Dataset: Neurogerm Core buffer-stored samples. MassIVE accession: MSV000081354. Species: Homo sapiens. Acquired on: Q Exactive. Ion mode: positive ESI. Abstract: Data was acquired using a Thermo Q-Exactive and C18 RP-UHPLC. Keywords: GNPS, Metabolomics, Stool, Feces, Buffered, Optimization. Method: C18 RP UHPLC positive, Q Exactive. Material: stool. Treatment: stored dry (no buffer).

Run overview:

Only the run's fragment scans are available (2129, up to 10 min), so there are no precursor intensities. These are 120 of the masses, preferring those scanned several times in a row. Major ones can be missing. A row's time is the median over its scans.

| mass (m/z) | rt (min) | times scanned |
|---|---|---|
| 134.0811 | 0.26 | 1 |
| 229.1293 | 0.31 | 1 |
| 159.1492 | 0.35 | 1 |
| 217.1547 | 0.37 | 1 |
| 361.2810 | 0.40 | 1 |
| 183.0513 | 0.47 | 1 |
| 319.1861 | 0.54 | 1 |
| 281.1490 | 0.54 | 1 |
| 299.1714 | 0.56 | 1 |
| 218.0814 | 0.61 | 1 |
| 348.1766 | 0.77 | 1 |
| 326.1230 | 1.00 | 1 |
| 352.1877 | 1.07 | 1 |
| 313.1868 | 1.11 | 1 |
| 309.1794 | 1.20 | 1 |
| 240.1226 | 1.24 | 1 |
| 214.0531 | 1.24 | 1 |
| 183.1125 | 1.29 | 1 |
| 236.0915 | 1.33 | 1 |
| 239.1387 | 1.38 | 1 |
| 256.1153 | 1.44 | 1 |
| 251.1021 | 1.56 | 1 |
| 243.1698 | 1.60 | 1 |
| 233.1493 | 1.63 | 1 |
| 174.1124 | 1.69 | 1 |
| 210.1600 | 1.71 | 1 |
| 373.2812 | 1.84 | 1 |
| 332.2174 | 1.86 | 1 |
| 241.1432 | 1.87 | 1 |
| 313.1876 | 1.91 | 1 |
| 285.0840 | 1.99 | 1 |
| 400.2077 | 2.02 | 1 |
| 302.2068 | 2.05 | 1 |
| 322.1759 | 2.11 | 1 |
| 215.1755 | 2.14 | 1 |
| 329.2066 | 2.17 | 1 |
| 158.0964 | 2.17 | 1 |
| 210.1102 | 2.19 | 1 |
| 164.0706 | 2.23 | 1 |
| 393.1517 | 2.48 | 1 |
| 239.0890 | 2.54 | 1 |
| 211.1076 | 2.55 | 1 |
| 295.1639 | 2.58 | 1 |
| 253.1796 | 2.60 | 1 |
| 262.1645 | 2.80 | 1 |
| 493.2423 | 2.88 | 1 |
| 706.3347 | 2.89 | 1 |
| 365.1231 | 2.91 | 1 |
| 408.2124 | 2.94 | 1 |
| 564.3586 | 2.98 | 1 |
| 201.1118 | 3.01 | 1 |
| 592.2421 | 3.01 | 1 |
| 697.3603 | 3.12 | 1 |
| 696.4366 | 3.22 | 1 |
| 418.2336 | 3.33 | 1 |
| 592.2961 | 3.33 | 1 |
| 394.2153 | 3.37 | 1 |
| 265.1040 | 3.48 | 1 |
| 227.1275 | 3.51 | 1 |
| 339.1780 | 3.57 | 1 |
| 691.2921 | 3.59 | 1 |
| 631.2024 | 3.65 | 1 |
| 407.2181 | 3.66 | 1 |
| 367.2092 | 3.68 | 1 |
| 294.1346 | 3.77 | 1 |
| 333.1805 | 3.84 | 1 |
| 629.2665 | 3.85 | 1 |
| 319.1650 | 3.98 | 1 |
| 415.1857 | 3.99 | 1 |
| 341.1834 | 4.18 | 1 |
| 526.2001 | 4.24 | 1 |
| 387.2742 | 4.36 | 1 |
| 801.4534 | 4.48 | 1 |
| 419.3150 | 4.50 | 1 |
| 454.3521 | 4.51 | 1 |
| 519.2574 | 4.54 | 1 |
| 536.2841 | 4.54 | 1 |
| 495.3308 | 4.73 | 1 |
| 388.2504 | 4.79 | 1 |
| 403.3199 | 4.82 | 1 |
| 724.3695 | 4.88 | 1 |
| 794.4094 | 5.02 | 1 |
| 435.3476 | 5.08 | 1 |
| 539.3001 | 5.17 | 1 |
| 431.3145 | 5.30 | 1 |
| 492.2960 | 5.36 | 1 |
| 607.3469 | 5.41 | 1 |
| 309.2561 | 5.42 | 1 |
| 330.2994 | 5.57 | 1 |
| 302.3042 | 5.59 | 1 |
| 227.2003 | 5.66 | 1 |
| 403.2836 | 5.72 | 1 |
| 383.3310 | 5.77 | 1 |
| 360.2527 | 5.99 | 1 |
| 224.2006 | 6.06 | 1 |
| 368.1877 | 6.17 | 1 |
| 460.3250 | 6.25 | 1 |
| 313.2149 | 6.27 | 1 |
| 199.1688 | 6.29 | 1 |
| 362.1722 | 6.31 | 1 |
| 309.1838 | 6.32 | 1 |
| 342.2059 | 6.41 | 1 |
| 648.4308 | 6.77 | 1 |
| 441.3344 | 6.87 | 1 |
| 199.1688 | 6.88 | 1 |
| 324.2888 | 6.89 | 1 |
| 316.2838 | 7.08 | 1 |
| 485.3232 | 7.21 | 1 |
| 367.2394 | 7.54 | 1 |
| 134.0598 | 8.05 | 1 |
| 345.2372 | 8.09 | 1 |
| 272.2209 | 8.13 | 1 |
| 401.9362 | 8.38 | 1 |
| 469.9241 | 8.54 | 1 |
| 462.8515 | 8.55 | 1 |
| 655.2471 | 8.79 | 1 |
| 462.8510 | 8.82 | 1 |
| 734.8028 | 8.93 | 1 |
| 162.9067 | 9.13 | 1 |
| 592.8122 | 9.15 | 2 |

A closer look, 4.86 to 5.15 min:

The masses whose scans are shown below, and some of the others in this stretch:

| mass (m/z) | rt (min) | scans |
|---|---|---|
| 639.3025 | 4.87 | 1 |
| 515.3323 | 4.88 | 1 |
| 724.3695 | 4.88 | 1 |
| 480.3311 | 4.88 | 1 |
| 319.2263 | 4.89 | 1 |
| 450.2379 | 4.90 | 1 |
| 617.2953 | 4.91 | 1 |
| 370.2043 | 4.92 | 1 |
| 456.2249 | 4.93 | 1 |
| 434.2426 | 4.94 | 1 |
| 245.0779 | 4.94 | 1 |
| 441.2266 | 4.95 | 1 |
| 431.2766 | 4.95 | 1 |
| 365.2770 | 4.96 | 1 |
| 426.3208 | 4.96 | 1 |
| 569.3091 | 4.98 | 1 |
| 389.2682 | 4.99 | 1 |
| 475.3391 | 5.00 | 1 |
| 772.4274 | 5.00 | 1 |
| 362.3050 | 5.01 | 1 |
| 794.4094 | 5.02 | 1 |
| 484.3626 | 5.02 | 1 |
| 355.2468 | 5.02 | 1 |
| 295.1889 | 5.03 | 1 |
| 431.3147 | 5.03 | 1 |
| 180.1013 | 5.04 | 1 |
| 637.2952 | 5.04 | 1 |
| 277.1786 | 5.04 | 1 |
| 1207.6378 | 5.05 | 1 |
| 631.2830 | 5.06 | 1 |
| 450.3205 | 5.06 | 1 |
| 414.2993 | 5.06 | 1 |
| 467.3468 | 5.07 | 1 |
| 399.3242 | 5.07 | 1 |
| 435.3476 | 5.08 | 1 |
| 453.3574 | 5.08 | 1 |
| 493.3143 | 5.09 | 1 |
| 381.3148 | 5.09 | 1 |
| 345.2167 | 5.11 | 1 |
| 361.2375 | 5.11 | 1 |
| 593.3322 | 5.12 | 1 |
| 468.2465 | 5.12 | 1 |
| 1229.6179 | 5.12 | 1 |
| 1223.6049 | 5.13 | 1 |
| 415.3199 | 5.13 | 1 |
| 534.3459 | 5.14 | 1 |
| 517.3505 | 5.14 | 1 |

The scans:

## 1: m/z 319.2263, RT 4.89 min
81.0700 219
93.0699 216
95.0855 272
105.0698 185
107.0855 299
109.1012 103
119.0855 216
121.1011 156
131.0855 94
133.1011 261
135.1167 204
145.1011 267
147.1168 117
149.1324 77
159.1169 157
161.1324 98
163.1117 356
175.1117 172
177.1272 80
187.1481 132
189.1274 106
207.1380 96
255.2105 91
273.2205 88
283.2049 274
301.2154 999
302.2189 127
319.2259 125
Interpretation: Ion formula C20H31O3+; adduct and structure open. Estimated probability 1.00.
Fragment ions: 81.0700 C6H9+; 93.0699 C7H9+; 95.0855 C7H11+; 105.0698 C8H9+; 107.0855 C8H11+; 109.1012 C8H13+; 119.0855 C9H11+; 121.1011 C9H13+ loss of C11H18O3; 131.0855 C10H11+ loss of C10H20O3; 133.1011 C10H13+ loss of C10H18O3; 135.1167 C10H15+ loss of C10H16O3; 145.1011 C11H13+ loss of C9H18O3; 147.1168 C11H15+ loss of C9H16O3; 149.1324 C11H17+ loss of C9H14O3; 159.1169 C12H15+ loss of C8H16O3; 161.1324 C12H17+ loss of C8H14O3; 163.1117 C11H15O+ loss of C9H16O2; 175.1117 C12H15O+ loss of C8H16O2; 177.1272 C12H17O+ loss of C8H14O2; 187.1481 C14H19+ loss of C6H12O3; 189.1274 C13H17O+ loss of C7H14O2; 207.1380 C13H19O2+ loss of C7H12O; 255.2105 C19H27+ loss of CH2O2 + H2O; 273.2205 C19H29O+ loss of CH2O2; 283.2049 C20H27O+ loss of 2 H2O; 301.2154 C20H29O2+ loss of H2O; 319.2259 C20H31O3+ precursor

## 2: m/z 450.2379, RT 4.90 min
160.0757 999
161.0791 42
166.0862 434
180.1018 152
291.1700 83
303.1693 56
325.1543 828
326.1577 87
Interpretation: Formula candidates: C26H32N3O4+, score 0.80. Top candidate: [M+H]+ of C26H31N3O4. Assuming C26H32N3O4+: fragment formulas: 325.1543 C19H21N2O3+, 303.1693 C17H23N2O3+, 291.1700 C16H23N2O3+, 180.1018 C10H14NO2+, 166.0862 C9H12NO2+, 160.0757 C10H10NO+. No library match.

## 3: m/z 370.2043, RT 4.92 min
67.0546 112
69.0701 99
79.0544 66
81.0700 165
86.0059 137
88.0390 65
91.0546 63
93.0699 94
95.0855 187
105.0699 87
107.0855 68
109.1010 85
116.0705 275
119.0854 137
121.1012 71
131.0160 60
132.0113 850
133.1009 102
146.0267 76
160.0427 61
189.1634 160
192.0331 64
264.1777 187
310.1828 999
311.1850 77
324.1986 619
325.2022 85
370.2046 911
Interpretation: C19H32NO4S+; most likely C19H31NO4S as [M+H]+. No structure assigned. Estimated probability 0.88. Class: Carboxylic acids and derivatives.
Fragment ions: 67.0546 C5H7+; 69.0701 C5H9+; 79.0544 C6H7+; 81.0700 C6H9+; 86.0059 C3H4NS+; 88.0390 C3H6NO2+; 91.0546 C7H7+; 93.0699 C7H9+; 95.0855 C7H11+; 105.0699 C8H9+; 107.0855 C8H11+; 109.1010 C8H13+; 116.0705 C5H10NO2+; 119.0854 C9H11+; 121.1012 C9H13+; 131.0160 C5H7O2S+; 132.0113 C4H6NO2S+; 133.1009 C10H13+; 146.0267 C5H8NO2S+; 160.0427 C6H10NO2S+; 189.1634 C14H21+ loss of C5H11NO4S; 192.0331 C6H10NO4S+ loss of C13H22; 264.1777 C16H26NS+ loss of C3H6O4; 310.1828 C17H28NO2S+ loss of C2H4O2; 324.1986 C18H30NO2S+ loss of CH2O2; 370.2046 C19H32NO4S+ precursor

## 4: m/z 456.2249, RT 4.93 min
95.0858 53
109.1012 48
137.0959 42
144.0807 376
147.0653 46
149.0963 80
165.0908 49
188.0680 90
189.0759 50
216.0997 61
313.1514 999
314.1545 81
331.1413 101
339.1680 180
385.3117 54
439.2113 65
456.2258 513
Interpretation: Low-mass fragments fit 149.0963 C10H13O+, 144.0807 C10H10N+, 95.0858 C7H11+. No confident formula. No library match.

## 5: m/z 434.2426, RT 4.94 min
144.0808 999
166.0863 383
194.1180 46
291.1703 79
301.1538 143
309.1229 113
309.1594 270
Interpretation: Formula candidates: C26H32N3O3+, score 0.66. Top candidate: [M+H]+ of C26H31N3O3. Assuming C26H32N3O3+: assigned product ions: 309.1594 C19H21N2O2+, 309.1229 C18H17N2O3+, 301.1538 C17H21N2O3+, 291.1703 C16H23N2O3+, 194.1180 C11H16NO2+, 166.0863 C9H12NO2+, 144.0808 C10H10N+. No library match.

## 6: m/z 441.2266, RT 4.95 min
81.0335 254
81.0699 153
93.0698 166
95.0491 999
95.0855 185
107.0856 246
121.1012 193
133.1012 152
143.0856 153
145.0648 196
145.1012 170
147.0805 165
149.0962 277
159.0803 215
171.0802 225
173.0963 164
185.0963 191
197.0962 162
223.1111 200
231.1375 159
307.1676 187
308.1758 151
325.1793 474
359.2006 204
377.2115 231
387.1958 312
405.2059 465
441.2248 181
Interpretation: Best ion formula, uncertain: C26H33O6+. Estimated probability 0.56.
Fragment ions: 81.0335 C5H5O+; 81.0699 C6H9+; 93.0698 C7H9+; 95.0491 C6H7O+; 95.0855 C7H11+; 107.0856 C8H11+; 121.1012 C9H13+; 133.1012 C10H13+; 143.0856 C11H11+; 145.0648 C10H9O+; 145.1012 C11H13+; 147.0805 C10H11O+; 149.0962 C10H13O+; 159.0803 C11H11O+; 171.0802 C12H11O+; 173.0963 C12H13O+; 185.0963 C13H13O+; 197.0962 C14H13O+; 223.1111 C16H15O+; 231.1375 C15H19O2+; 307.1676 C21H23O2+ loss of C5H10O4; 308.1758 C21H24O2+•; 325.1793 C21H25O3+ loss of C5H8O3; 359.2006 C25H27O2+; 377.2115 C25H29O3+ loss of CH2O2 + H2O; 387.1958 C26H27O3+ loss of 3 H2O; 405.2059 C26H29O4+ loss of 2 H2O; 441.2248 C26H33O6+ precursor
Ranked candidates for C26H32O6 [M+H]+: Deacetylgedunin, CC1(C)C(=O)C=CC2(C)C1CC(O)C1(C)C2CCC2(C)C(c3ccoc3)OC(=O)C3OC321 (20%); CC1(C)OC(=O)C=CC2(C)C1C(O)C(=O)C1(C)C2CCC2(C)C(c3ccoc3)CC3OC321 (13%); CC1(C)OC(=O)C=CC2(C)C1CC(=O)C1(C)C2C(O)CC2(C)C(c3ccoc3)CC3OC321 (7%); none of these (60%)

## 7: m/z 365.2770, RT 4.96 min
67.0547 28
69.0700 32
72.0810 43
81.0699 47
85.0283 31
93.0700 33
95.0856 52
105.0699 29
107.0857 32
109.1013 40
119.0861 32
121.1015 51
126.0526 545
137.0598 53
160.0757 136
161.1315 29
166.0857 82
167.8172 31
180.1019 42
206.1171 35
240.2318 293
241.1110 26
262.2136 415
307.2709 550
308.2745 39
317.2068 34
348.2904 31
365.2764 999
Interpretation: [M+Na]+ of C19H38N2O3; probably Lauramidopropyl betaine, CCCCCCCCCCCC(=O)NCCC[N+](C)(C)CC(=O)[O-] or a near isomer. Estimated probability 0.89. Class: Carboxylic acids and derivatives.
Fragment ions: 67.0547 C5H7+; 69.0700 C5H9+; 72.0810 C4H10N+; 81.0699 C6H9+; 85.0283 C4H5O2+; 93.0700 C7H9+; 95.0856 C7H11+; 105.0699 C8H9+; 107.0857 C8H11+; 109.1013 C8H13+; 119.0861 C9H11+; 121.1015 C9H13+; 126.0526 C4H9NNaO2+; 137.0598 C8H9O2+; 161.1315 C12H17+; 166.0857 C9H12NO2+; 180.1019 C10H14NO2+; 240.2318 C15H30NO+ loss of C4H8NNaO2; 262.2136 C15H29NNaO+ loss of C4H9NO2; 307.2709 C17H36N2NaO+ loss of C2H2O2; 365.2764 C19H38N2NaO3+ precursor

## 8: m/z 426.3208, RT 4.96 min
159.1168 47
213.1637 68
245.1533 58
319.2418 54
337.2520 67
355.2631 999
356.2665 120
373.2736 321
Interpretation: [M+NH4]+ of cholic acid (C24H40O5); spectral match. CC(CCC(=O)O)C1CCC2C3C(O)CC4CC(O)CCC4(C)C3CC(O)C12C. Compound class: Lipids and lipid-like molecules / Steroids and steroid derivatives.
Fragment ions: 159.1168 C12H15+; 213.1637 C16H21+; 337.2520 C24H33O+; 355.2631 C24H35O2+; 373.2736 C24H37O3+ loss of 2 H2O + NH3

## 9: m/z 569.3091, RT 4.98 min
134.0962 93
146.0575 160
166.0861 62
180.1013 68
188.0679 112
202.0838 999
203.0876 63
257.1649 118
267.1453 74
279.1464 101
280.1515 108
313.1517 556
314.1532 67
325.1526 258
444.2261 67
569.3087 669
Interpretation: Best ion formula, uncertain: C32H42N4NaO4+. Estimated probability 0.66.
Fragment ions: 134.0962 C9H12N+; 146.0575 C7H9NNaO+; 166.0861 C9H12NO2+; 180.1013 C10H14NO2+; 188.0679 C9H11NNaO2+; 202.0838 C10H13NNaO2+; 257.1649 C16H21N2O+; 280.1515 C13H23NNaO4+; 313.1517 C16H22N2NaO3+; 325.1526 C17H22N2NaO3+; 569.3087 C32H42N4NaO4+ precursor

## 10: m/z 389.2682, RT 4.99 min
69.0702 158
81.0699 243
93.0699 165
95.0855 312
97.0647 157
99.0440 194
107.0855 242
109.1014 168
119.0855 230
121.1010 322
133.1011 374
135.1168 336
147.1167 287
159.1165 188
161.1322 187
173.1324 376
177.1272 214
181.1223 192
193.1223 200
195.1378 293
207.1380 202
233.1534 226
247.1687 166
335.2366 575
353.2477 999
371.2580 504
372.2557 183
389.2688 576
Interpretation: Ion formula C24H37O4+; adduct and structure open. Estimated probability 1.00.
Fragment ions: 69.0702 C5H9+; 81.0699 C6H9+; 93.0699 C7H9+; 95.0855 C7H11+; 97.0647 C6H9O+; 99.0440 C5H7O2+; 107.0855 C8H11+; 109.1014 C8H13+; 119.0855 C9H11+; 121.1010 C9H13+; 133.1011 C10H13+; 135.1168 C10H15+; 147.1167 C11H15+; 159.1165 C12H15+; 161.1322 C12H17+; 173.1324 C13H17+; 177.1272 C12H17O+; 181.1223 C11H17O2+; 193.1223 C12H17O2+ loss of C12H20O2; 195.1378 C12H19O2+ loss of C12H18O2; 207.1380 C13H19O2+ loss of C11H18O2; 233.1534 C15H21O2+ loss of C9H16O2; 247.1687 C16H23O2+ loss of C8H14O2; 335.2366 C24H31O+ loss of 3 H2O; 353.2477 C24H33O2+ loss of 2 H2O; 371.2580 C24H35O3+ loss of H2O; 389.2688 C24H37O4+ precursor

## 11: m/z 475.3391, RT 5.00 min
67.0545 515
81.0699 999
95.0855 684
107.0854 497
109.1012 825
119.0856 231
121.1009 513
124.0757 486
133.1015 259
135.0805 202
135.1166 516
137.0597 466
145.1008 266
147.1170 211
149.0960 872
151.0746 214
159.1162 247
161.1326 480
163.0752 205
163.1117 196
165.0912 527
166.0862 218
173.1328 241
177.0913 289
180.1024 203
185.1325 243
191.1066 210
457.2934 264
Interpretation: Low-mass fragments fit 173.1328 C13H17+, 163.1117 C11H15O+, 161.1326 C12H17+, 159.1162 C12H15+, 149.0960 C10H13O+, 147.1170 C11H15+, 145.1008 C11H13+, 135.1166 C10H15+, 135.0805 C9H11O+, 133.1015 C10H13+, 124.0757 C7H10NO+, 121.1009 C9H13+, 119.0856 C9H11+, 109.1012 C8H13+, 107.0854 C8H11+, 95.0855 C7H11+, 81.0699 C6H9+, 67.0545 C5H7+. No confident formula. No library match.

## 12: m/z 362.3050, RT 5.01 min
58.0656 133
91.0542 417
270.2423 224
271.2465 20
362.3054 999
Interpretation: Ion formula C23H40NO2+; adduct and structure open. Estimated probability 1.00. Class: Benzene and substituted derivatives.
Fragment ions: 58.0656 C3H8N+; 91.0542 C7H7+; 270.2423 C16H32NO2+ loss of C7H8; 362.3054 C23H40NO2+ precursor

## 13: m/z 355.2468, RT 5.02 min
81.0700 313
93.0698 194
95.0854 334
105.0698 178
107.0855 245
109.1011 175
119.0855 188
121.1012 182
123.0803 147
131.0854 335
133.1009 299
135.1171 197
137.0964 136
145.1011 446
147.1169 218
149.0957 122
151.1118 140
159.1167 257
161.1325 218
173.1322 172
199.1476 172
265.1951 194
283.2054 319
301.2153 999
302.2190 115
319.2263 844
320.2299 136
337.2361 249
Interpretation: Ion formula C20H35O5+; adduct and structure open. Estimated probability 1.00.
Fragment ions: 81.0700 C6H9+; 93.0698 C7H9+; 95.0854 C7H11+; 105.0698 C8H9+; 107.0855 C8H11+; 109.1011 C8H13+; 119.0855 C9H11+; 121.1012 C9H13+; 123.0803 C8H11O+; 131.0854 C10H11+; 133.1009 C10H13+; 135.1171 C10H15+; 137.0964 C9H13O+; 145.1011 C11H13+; 147.1169 C11H15+; 149.0957 C10H13O+; 151.1118 C10H15O+; 159.1167 C12H15+; 161.1325 C12H17+ loss of C8H18O5; 173.1322 C13H17+; 265.1951 C20H25+; 283.2054 C20H27O+; 301.2153 C20H29O2+ loss of 3 H2O; 319.2263 C20H31O3+ loss of 2 H2O; 337.2361 C20H33O4+ loss of H2O
Ranked candidates for C20H34O5 [M+H]+: CC1CCC2(CO)C(C(=O)O)=CCCC2C1(C)CCC(CO)CCO (6%); dinoprost, CCCCCC(O)C=CC1C(O)CC(O)C1CC=CCCCC(=O)O (5%); none of these (89%)

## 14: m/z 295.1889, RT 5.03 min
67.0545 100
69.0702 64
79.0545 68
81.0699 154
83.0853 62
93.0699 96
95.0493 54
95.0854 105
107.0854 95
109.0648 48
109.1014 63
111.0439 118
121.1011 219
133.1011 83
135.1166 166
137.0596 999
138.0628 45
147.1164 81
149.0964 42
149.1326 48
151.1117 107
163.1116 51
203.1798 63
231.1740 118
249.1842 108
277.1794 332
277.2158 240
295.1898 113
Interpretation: C17H27O4+; most likely C17H26O4 as [M+H]+. No structure assigned. Estimated probability 0.81.
Fragment ions: 67.0545 C5H7+; 69.0702 C5H9+; 79.0545 C6H7+; 81.0699 C6H9+; 83.0853 C6H11+; 93.0699 C7H9+; 95.0493 C6H7O+; 95.0854 C7H11+; 107.0854 C8H11+ loss of C9H16O4; 109.0648 C7H9O+ loss of C10H18O3; 109.1014 C8H13+ loss of C9H14O4; 111.0439 C6H7O2+ loss of C11H20O2; 121.1011 C9H13+ loss of C8H14O4; 133.1011 C10H13+ loss of C7H14O4; 135.1166 C10H15+ loss of C7H12O4; 137.0596 C8H9O2+ loss of C9H18O2; 147.1164 C11H15+ loss of C6H12O4; 149.0964 C10H13O+ loss of C7H14O3; 149.1326 C11H17+ loss of C6H10O4; 151.1117 C10H15O+ loss of C7H12O3; 163.1116 C11H15O+ loss of C6H12O3; 203.1798 C15H23+ loss of C2H4O4; 231.1740 C16H23O+ loss of CH2O2 + H2O; 249.1842 C16H25O2+ loss of CH2O2; 277.1794 C17H25O3+ loss of H2O; 295.1898 C17H27O4+ precursor

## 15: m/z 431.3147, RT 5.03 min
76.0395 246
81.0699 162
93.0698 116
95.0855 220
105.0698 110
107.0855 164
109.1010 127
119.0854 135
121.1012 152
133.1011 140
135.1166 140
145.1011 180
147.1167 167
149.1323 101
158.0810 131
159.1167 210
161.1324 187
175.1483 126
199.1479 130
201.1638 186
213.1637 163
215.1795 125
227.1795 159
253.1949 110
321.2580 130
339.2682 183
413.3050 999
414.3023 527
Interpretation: Ion formula C27H43O4+; adduct and structure open. Estimated probability 1.00. Class: Steroids and steroid derivatives.
Fragment ions: 81.0699 C6H9+; 93.0698 C7H9+; 95.0855 C7H11+; 105.0698 C8H9+; 107.0855 C8H11+; 109.1010 C8H13+; 119.0854 C9H11+; 121.1012 C9H13+; 133.1011 C10H13+; 135.1166 C10H15+; 145.1011 C11H13+; 147.1167 C11H15+; 149.1323 C11H17+; 159.1167 C12H15+; 161.1324 C12H17+; 175.1483 C13H19+; 199.1479 C15H19+; 201.1638 C15H21+; 213.1637 C16H21+; 215.1795 C16H23+; 227.1795 C17H23+; 253.1949 C19H25+ loss of C8H18O4; 321.2580 C24H33+; 339.2682 C24H35O+ loss of C3H8O3; 413.3050 C27H41O3+ loss of H2O

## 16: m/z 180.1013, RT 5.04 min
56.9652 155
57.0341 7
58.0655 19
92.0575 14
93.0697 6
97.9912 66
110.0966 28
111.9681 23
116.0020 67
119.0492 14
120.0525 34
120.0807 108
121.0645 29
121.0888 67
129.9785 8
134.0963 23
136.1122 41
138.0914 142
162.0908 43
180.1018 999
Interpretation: Ion formula C10H14NO2+; adduct and structure open. Estimated probability 0.99.
Fragment ions: 57.0341 C3H5O+ loss of C7H9NO; 58.0655 C3H8N+ loss of C7H6O2; 93.0697 C7H9+ loss of C3H5NO2; 110.0966 C7H12N+ loss of C3H2O2; 119.0492 C8H7O+ loss of C2H7NO; 120.0807 C8H10N+ loss of C2H4O2; 121.0645 C8H9O+ loss of C2H5NO; 121.0888 C8H11N+•; 134.0963 C9H12N+ loss of CH2O2; 136.1122 C9H14N+ loss of CO2; 138.0914 C8H12NO+ loss of C2H2O; 162.0908 C10H12NO+ loss of H2O; 180.1018 C10H14NO2+ precursor

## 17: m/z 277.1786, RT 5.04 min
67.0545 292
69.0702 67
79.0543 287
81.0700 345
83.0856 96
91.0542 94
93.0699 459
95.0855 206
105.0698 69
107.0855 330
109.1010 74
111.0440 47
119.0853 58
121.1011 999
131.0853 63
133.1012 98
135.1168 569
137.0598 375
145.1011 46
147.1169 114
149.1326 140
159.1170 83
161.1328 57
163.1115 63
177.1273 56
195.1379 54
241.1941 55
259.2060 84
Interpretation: Comes out with scan 14, and the two masses fit one molecule, C17H26O4, as [M+H]+ there and [M+H-H2O]+ here. So this ion is probably C17H25O3+.
Fragment ions: 67.0545 C5H7+; 69.0702 C5H9+; 79.0543 C6H7+ loss of C11H18O3; 81.0700 C6H9+ loss of C11H16O3; 83.0856 C6H11+ loss of C11H14O3; 91.0542 C7H7+ loss of C10H18O3; 93.0699 C7H9+ loss of C10H16O3; 95.0855 C7H11+ loss of C10H14O3; 105.0698 C8H9+ loss of C9H16O3; 107.0855 C8H11+ loss of C9H14O3; 109.1010 C8H13+ loss of C9H12O3; 111.0440 C6H7O2+ loss of C11H18O; 119.0853 C9H11+ loss of C8H14O3; 121.1011 C9H13+ loss of C8H12O3; 131.0853 C10H11+ loss of C7H14O3; 133.1012 C10H13+ loss of C7H12O3; 135.1168 C10H15+ loss of C7H10O3; 137.0598 C8H9O2+ loss of C9H16O; 145.1011 C11H13+ loss of C6H12O3; 147.1169 C11H15+ loss of C6H10O3; 149.1326 C11H17+ loss of C6H8O3; 159.1170 C12H15+ loss of C5H10O3; 161.1328 C12H17+ loss of C5H8O3; 163.1115 C11H15O+ loss of C6H10O2; 177.1273 C12H17O+ loss of C5H8O2; 195.1379 C12H19O2+ loss of C5H6O

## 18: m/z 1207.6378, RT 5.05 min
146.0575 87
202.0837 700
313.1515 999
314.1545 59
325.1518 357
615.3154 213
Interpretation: Best ion formula, uncertain: C66H88N8NaO12+. Estimated probability 0.58.
Fragment ions: 146.0575 C7H9NNaO+

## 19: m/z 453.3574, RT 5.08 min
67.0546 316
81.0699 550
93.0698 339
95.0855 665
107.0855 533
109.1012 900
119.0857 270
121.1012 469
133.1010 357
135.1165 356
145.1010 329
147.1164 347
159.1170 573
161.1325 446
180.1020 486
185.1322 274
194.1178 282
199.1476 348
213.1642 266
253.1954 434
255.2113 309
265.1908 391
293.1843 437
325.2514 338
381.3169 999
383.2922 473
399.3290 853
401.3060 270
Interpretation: [M+H]+ of C27H48O5; a weak lead is 5beta-Bufol, CC(CCCC(C)(O)CO)C1CCC2C3C(O)CC4CC(O)CCC4(C)C3CC(O)C12C or something close to it. Estimated probability 0.53.
Fragment ions: 67.0546 C5H7+; 81.0699 C6H9+; 93.0698 C7H9+; 95.0855 C7H11+; 107.0855 C8H11+; 109.1012 C8H13+; 119.0857 C9H11+; 121.1012 C9H13+; 133.1010 C10H13+; 135.1165 C10H15+; 145.1010 C11H13+; 147.1164 C11H15+; 159.1170 C12H15+; 161.1325 C12H17+; 185.1322 C14H17+; 199.1476 C15H19+; 213.1642 C16H21+; 381.3169 C27H41O+; 401.3060 C26H41O3+

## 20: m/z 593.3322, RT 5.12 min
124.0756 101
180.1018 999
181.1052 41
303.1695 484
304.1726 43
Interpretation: [M+H]+ of C33H44N4O6, probably Urobilinogen, CCC1=C(C)C(Cc2[nH]c(Cc3[nH]c(CC4NC(=O)C(C)=C4CC)c(C)c3CCC(=O)O)c(CCC(=O)O)c2C)NC1=O. Estimated probability 0.70. Class: Tetrapyrroles and derivatives.
Fragment ions: 124.0756 C7H10NO+; 180.1018 C10H14NO2+; 303.1695 C17H23N2O3+
Ranked candidates for C33H44N4O6 [M+H]+: Urobilinogen, CCC1=C(C)C(Cc2[nH]c(Cc3[nH]c(CC4NC(=O)C(C)=C4CC)c(C)c3CCC(=O)O)c(CCC(=O)O)c2C)NC1=O (70%); CCC1=C(C)C(Cc2[nH]c(Cc3[nH]c(CC4NC(=O)C(CC)=C4C)c(C)c3CCC(=O)O)c(CCC(=O)O)c2C)NC1=O (6%); none of these (24%)

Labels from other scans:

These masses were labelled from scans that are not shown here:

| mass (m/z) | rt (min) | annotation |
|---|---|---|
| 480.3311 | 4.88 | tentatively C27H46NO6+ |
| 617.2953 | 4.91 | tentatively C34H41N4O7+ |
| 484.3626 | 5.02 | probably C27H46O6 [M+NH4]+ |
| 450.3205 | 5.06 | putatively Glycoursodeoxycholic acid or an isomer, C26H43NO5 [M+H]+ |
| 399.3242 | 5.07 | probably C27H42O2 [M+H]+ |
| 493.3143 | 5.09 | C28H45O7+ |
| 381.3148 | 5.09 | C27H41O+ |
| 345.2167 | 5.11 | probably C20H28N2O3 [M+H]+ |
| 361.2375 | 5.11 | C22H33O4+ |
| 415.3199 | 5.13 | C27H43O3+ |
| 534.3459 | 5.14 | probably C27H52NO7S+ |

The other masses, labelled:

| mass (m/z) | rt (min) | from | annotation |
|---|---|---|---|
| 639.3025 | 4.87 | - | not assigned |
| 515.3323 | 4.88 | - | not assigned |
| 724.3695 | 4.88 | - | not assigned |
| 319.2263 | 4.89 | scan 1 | C20H31O3+ |
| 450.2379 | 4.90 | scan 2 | not assigned |
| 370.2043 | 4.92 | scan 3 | probably C19H31NO4S [M+H]+ |
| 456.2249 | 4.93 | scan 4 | not assigned |
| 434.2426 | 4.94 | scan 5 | not assigned |
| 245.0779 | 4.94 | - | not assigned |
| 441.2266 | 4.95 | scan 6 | tentatively C26H33O6+ |
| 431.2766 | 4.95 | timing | probably [M+Na]+ of the molecule that gives 426.3208 (putatively cholic acid) |
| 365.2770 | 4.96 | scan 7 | likely Lauramidopropyl betaine or an isomer, C19H38N2O3 [M+Na]+, usually a lab contaminant |
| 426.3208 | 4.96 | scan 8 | putatively cholic acid, C24H40O5 [M+NH4]+ |
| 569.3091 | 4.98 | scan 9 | tentatively C32H42N4NaO4+ |
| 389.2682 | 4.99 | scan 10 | C24H37O4+ |
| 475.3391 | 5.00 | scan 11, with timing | probably [M+Na]+ of the molecule that gives 453.3574 (tentatively 5beta-Bufol or an isomer) |
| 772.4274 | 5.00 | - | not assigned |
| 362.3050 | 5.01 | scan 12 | C23H40NO2+ |
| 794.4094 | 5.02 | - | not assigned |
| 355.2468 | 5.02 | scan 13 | C20H35O5+ |
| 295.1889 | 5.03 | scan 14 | probably C17H26O4 [M+H]+ |
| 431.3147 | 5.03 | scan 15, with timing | probably [M+H-2H2O]+ of the molecule that gives 484.3626 (C27H46O6) |
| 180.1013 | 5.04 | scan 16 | C10H14NO2+ |
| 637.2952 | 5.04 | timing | probably [M+2Na-H]+ of the molecule that gives 593.3322 (likely Urobilinogen) |
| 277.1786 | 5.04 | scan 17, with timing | probably [M+H-H2O]+ of the molecule that gives 295.1889 (C17H26O4) |
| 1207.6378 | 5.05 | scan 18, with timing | probably [2M+Na]+ of the molecule that gives 593.3322 (likely Urobilinogen) |
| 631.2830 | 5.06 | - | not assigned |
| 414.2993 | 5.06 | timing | probably [M+H-2H2O]+ of the molecule that gives 450.3205 (putatively Glycoursodeoxycholic acid or an isomer) |
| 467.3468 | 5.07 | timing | probably [M+NH4]+ of the molecule that gives 450.3205 (putatively Glycoursodeoxycholic acid or an isomer) |
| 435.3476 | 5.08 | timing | probably [M+H-H2O]+ of the molecule that gives 453.3574 (tentatively 5beta-Bufol or an isomer) |
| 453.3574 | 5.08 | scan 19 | tentatively 5beta-Bufol or an isomer, C27H48O5 [M+H]+ |
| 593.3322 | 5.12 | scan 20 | likely Urobilinogen, C33H44N4O6 [M+H]+ |
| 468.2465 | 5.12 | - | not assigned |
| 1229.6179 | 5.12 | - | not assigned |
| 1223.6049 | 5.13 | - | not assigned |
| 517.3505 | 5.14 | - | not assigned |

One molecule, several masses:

- At 4.96 min, 2 masses probably come from one molecule, putatively cholic acid (C24H40O5): 426.3208 [M+NH4]+ and 431.2766 [M+Na]+.
- At 5.02 min, 2 masses probably come from one molecule, C27H46O6: 484.3626 [M+NH4]+ and 431.3147 [M+H-2H2O]+.
- At 5.03 min, 2 masses probably come from one molecule, C17H26O4: 295.1889 [M+H]+ and 277.1786 [M+H-H2O]+.
- At 5.06 min, 3 masses probably come from one molecule, putatively Glycoursodeoxycholic acid or an isomer (C26H43NO5): 450.3205 [M+H]+, 467.3468 [M+NH4]+ and 414.2993 [M+H-2H2O]+.
- At 5.08 min, 3 masses probably come from one molecule, tentatively 5beta-Bufol or an isomer (C27H48O5): 453.3574 [M+H]+, 475.3391 [M+Na]+ and 435.3476 [M+H-H2O]+.
- At 5.12 min, 3 masses probably come from one molecule, likely Urobilinogen (C33H44N4O6): 593.3322 [M+H]+, 637.2952 [M+2Na-H]+ and 1207.6378 [2M+Na]+.